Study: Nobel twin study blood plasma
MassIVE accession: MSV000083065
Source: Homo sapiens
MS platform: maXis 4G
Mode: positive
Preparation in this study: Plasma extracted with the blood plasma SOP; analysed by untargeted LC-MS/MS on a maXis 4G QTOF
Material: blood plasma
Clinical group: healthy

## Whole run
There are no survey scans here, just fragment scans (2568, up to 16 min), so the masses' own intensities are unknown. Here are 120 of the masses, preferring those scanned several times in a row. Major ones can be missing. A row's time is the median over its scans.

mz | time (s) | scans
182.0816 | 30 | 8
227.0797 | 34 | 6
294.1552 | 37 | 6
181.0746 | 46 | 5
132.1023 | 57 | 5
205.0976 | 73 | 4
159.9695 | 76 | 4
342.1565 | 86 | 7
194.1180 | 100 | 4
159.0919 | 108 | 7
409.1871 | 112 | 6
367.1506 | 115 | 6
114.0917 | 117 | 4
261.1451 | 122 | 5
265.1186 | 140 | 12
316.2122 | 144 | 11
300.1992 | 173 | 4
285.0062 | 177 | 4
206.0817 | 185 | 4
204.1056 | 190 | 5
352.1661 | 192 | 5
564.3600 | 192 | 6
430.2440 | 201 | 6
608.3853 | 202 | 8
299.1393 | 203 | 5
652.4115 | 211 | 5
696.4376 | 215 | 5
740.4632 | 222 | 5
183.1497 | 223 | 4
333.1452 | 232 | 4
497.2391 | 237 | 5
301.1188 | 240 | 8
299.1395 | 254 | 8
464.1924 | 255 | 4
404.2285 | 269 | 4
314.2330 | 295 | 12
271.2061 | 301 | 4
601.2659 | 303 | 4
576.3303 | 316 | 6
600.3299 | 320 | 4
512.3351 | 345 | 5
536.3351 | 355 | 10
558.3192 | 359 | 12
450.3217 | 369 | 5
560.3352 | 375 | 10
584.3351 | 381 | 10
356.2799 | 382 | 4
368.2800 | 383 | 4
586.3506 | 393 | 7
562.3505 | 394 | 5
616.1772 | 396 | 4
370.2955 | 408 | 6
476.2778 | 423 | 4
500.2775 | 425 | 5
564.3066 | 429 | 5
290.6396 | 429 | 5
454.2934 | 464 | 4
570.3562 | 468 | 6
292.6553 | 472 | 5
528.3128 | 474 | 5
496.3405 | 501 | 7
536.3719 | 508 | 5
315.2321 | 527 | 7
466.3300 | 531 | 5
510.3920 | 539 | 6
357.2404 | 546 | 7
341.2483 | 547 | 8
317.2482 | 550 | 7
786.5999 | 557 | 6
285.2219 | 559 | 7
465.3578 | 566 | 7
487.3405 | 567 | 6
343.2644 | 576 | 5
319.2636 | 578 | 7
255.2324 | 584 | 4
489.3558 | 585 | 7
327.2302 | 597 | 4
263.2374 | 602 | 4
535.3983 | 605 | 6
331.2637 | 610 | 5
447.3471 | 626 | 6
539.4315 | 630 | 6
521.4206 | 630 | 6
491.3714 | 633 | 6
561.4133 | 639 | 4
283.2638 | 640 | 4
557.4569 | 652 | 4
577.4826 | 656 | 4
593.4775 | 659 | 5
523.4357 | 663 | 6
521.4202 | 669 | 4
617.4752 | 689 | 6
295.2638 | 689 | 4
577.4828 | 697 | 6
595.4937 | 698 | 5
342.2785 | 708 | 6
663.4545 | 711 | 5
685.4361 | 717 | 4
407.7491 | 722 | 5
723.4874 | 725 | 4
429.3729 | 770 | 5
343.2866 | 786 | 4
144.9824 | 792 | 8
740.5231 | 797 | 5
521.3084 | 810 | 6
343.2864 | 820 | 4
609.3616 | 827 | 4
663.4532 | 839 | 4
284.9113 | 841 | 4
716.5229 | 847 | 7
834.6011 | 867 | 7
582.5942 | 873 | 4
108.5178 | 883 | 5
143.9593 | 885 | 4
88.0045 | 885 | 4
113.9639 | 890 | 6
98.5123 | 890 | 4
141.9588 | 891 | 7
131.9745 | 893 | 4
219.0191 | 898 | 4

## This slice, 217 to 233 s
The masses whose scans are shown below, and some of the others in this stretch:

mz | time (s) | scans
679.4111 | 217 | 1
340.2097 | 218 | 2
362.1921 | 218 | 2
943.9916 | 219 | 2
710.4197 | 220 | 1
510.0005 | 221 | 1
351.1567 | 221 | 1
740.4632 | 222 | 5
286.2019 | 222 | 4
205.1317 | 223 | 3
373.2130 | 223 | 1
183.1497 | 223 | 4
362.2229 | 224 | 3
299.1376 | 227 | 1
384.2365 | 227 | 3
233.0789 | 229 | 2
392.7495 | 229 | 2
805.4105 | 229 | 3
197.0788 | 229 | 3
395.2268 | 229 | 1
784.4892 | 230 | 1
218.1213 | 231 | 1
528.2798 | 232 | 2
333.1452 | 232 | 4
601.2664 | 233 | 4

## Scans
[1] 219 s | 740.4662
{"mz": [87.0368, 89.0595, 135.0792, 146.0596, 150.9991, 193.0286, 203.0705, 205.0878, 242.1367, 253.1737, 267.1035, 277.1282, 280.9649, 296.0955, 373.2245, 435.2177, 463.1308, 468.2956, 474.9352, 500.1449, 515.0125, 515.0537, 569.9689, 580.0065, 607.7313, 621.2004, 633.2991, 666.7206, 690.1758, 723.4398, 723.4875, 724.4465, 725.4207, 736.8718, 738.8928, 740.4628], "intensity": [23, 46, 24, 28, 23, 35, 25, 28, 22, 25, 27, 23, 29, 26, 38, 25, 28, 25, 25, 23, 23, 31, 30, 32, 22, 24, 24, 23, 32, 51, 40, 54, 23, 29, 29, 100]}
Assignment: Mass differences fit NH3 to 723.4398. Tentative composition C32H70NO17+. A better scan would help confirm this. Some main peaks are unassigned, so the spectrum may be mixed.

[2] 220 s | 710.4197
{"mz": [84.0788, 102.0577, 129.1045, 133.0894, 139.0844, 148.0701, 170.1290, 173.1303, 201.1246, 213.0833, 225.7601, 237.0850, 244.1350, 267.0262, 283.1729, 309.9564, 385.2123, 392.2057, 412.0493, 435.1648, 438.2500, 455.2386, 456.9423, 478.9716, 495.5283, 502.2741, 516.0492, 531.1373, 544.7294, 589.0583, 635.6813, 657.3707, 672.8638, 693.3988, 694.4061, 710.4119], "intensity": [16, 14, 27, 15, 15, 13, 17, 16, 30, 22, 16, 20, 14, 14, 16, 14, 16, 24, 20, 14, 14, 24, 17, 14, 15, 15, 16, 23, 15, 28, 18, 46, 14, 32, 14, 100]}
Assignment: By mass alone: 170.1290 C8H16N3O+.

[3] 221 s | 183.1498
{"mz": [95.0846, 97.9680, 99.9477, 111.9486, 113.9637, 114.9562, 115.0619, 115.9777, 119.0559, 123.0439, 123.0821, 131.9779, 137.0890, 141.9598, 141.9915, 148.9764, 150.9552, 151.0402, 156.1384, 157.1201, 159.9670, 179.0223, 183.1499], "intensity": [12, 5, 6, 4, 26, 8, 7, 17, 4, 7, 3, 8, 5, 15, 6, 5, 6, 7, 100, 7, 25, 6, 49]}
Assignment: Mass differences fit HCN to 156.1384. C10H19N2O+; most likely C10H18N2O as [M+H]+. No structure assigned. A better scan would help confirm this. Confidence 0.86.

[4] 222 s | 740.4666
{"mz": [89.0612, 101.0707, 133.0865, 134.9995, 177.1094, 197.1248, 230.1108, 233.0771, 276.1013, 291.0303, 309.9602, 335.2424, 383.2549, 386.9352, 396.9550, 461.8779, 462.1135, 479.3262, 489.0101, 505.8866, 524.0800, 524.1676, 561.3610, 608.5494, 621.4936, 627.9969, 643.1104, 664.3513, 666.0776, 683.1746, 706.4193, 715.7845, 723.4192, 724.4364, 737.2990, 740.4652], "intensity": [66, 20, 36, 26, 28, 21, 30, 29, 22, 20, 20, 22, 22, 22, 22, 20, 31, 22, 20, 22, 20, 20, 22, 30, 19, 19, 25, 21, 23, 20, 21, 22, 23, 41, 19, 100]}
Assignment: Tentative composition C32H70NO17+. A better scan would help confirm this. Some main peaks are unassigned, so the spectrum may be mixed.

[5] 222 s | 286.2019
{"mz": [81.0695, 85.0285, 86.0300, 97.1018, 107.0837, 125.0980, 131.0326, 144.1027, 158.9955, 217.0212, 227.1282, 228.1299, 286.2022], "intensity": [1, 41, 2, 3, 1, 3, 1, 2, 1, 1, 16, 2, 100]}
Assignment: Ion formula C15H28NO4+; adduct and structure open. Confidence 1.00. Likely class: Fatty Acyls.

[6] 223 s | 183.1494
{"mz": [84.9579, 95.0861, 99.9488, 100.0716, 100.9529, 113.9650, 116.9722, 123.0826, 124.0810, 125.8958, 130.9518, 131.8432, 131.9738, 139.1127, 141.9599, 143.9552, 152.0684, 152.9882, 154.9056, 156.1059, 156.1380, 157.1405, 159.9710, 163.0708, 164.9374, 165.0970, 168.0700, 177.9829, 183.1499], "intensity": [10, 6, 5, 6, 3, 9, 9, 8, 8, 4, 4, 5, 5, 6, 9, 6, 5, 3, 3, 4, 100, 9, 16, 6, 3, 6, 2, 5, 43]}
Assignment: Mass differences fit HCN to 156.1380. Tentative composition C10H19N2O+. Confidence 0.59.

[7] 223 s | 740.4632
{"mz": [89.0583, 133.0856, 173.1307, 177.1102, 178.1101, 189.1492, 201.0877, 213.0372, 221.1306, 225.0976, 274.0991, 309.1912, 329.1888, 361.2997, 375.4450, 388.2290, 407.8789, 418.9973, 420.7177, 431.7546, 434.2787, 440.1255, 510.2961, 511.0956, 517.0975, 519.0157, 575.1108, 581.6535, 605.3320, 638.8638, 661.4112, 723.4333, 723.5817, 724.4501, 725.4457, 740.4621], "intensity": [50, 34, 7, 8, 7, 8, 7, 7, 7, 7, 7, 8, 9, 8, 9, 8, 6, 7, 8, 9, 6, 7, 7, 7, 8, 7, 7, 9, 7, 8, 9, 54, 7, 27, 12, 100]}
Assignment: Tentative composition C32H70NO17+. A better scan would help confirm this.

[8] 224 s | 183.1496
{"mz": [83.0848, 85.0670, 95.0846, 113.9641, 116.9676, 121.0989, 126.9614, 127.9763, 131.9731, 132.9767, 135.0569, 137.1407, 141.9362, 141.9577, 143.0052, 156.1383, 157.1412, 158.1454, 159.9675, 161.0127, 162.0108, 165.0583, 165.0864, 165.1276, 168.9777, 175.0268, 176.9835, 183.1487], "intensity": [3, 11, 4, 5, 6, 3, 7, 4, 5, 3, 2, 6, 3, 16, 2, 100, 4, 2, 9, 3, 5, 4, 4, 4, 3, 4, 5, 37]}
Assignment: Mass differences fit HCN to 156.1383. C10H19N2O+; most likely C10H18N2O as [M+H]+. No structure assigned. A better scan would help confirm this. Confidence 0.92.

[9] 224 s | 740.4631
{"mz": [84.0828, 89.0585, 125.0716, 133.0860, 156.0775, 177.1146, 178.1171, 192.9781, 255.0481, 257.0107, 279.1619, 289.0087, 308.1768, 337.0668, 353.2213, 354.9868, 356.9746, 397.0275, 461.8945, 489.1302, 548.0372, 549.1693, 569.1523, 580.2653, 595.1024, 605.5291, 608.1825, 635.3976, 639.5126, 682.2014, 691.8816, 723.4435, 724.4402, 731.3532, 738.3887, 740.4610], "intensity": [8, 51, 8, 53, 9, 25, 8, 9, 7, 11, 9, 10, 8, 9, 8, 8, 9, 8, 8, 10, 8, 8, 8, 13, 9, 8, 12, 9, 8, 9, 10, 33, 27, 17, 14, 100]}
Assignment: Tentative composition C32H70NO17+.

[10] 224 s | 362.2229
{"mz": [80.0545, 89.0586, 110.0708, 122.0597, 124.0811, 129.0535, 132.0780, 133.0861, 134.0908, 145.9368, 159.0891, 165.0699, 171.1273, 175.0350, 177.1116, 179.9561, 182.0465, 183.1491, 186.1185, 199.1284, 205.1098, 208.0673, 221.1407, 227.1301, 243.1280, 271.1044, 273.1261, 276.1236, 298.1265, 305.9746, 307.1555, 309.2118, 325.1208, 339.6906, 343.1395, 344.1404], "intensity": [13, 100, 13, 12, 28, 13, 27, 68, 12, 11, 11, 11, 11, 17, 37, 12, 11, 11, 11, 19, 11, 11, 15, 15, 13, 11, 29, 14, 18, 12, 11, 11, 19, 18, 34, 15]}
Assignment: By mass alone: 133.0861 C6H13O3+, 110.0708 C5H8N3+. Commonly read as 133.0861 (polyethylene glycol unit), though other structures fit.

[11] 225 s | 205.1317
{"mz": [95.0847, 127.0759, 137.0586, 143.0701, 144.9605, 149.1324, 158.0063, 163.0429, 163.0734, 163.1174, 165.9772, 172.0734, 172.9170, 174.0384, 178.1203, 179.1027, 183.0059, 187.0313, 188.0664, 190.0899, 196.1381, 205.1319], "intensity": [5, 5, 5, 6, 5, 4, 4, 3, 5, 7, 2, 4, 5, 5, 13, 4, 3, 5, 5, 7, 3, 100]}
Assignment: Appears at about the same time as scan 3, and the two masses fit one molecule, C10H18N2O, as [M+H]+ there and [M+Na]+ here. That would make the ion C10H18N2NaO+.

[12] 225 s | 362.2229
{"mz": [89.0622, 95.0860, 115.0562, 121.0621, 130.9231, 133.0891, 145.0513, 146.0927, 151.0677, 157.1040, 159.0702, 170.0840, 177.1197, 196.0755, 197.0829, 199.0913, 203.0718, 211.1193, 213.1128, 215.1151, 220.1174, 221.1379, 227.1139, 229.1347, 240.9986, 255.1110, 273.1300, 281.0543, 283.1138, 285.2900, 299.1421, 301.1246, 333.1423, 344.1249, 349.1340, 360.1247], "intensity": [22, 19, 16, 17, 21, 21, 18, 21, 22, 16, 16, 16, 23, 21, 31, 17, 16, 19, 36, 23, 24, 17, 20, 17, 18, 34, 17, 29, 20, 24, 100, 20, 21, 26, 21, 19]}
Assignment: By mass alone: 146.0927 C5H12N3O2+, 145.0513 C7H5N4+, 95.0860 C7H11+.

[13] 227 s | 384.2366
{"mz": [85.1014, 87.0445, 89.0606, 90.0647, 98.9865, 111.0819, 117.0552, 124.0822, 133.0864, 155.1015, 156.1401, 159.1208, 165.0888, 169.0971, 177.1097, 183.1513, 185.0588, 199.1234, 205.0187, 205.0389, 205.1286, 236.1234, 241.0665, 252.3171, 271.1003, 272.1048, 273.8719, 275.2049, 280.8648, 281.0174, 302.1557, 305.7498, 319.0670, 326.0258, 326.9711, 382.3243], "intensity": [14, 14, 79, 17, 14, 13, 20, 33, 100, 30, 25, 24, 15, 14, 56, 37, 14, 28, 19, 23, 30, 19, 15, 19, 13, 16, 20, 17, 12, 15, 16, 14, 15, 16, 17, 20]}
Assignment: By mass alone: 133.0864 C6H13O3+, 117.0552 C5H9O3+, 87.0445 C4H7O2+, 85.1014 C6H13+. Commonly read as 133.0864 (polyethylene glycol unit), though other structures fit.

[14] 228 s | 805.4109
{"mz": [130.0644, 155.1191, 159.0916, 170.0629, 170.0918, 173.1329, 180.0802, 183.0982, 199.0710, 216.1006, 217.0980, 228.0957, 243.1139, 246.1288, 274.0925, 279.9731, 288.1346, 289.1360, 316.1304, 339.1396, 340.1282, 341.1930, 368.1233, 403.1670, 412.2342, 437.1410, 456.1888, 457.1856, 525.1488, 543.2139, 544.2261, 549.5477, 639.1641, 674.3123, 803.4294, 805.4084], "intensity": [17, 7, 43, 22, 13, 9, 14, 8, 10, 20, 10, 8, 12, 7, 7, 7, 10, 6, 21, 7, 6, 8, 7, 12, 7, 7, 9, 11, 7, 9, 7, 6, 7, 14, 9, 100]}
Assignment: By mass alone: 173.1329 C13H17+, 159.0916 C10H11N2+. Commonly read as 159.0916 (tryptophan immonium), though other structures fit.

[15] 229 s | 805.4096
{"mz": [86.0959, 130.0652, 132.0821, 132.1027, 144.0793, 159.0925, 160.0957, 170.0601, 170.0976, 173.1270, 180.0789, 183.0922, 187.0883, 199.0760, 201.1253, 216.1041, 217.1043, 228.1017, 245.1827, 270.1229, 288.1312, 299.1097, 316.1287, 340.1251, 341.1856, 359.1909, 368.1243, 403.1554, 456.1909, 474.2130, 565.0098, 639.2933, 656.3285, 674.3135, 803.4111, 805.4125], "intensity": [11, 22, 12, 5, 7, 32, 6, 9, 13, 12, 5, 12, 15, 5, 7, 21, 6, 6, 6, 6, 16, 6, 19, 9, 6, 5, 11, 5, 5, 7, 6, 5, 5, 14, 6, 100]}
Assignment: By mass alone: 159.0925 C10H11N2+, 132.1027 C6H14NO2+, 130.0652 C9H8N+, 86.0959 C5H12N+. Commonly read as 159.0925 (tryptophan immonium), 130.0652 (indole methylene), 86.0959 (leucine or isoleucine immonium), though other structures fit.

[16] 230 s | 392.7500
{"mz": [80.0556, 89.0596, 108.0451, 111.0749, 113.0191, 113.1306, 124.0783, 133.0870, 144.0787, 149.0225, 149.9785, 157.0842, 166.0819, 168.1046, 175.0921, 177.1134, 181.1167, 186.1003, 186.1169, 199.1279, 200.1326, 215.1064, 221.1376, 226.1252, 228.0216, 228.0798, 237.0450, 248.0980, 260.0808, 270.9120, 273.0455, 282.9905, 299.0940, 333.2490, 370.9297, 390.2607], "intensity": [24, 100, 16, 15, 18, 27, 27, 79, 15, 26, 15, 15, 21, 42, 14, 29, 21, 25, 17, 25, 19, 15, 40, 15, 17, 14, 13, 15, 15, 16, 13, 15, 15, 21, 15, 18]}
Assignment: By mass alone: 108.0451 C6H6NO+, 89.0596 C4H9O2+. Commonly read as 89.0596 (polyethylene glycol unit), though other structures fit.

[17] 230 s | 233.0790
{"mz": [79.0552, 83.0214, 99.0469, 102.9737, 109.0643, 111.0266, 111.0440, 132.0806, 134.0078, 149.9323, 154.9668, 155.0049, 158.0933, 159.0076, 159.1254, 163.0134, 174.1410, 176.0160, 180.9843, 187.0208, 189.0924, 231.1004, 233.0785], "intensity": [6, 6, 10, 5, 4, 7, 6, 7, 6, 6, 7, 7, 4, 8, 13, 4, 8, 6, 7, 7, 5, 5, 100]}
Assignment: Ion formula C11H14NaO4+; adduct and structure open. Another ion of the same compound would help confirm this.

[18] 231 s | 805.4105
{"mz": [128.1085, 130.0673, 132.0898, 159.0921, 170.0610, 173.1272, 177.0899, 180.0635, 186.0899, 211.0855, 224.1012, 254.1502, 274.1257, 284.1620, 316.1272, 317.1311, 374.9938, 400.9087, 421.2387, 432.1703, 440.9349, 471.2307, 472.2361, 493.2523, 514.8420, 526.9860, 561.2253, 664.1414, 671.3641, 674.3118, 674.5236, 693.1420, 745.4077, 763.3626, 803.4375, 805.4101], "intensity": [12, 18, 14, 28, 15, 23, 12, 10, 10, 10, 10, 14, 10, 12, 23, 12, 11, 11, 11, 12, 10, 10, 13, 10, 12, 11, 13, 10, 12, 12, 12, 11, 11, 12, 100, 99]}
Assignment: Mass differences fit C3H6 to 763.3626. By mass alone: 159.0921 C10H11N2+. Commonly read as 159.0921 (tryptophan immonium), though other structures fit.

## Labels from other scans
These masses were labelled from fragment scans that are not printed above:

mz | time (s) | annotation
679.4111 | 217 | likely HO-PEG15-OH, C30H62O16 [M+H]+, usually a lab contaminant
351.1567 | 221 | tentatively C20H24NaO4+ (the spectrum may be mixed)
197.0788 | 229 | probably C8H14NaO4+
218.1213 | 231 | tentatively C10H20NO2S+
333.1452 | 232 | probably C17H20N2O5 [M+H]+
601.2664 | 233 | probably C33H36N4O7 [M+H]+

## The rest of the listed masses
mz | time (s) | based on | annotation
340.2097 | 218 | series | probably a PEG-type polymer or detergent, one of a series 44.026 Da apart in neutral mass
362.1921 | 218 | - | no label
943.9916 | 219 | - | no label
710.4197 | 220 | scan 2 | no label
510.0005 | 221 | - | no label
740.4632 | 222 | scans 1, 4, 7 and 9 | tentatively C32H70NO17+ (the spectrum may be mixed), in a PEG-type series, so probably a contaminant
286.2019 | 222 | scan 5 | C15H28NO4+
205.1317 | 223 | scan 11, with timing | probably [M+Na]+ of the molecule that gives 183.1497 (C10H18N2O)
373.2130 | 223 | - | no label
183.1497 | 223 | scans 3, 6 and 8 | probably C10H18N2O [M+H]+
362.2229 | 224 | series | probably a PEG-type polymer or detergent, one of a series 44.026 Da apart in neutral mass
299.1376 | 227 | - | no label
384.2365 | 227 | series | probably a PEG-type polymer or detergent, one of a series 44.026 Da apart in neutral mass
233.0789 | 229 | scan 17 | probably C11H14NaO4+
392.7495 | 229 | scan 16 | no label
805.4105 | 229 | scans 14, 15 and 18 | no label
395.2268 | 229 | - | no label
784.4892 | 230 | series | probably a PEG-type polymer or detergent, one of a series 44.026 Da apart in neutral mass
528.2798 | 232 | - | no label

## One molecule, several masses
- At 223 s, 2 masses probably come from one molecule, C10H18N2O: 183.1497 [M+H]+ and 205.1317 [M+Na]+.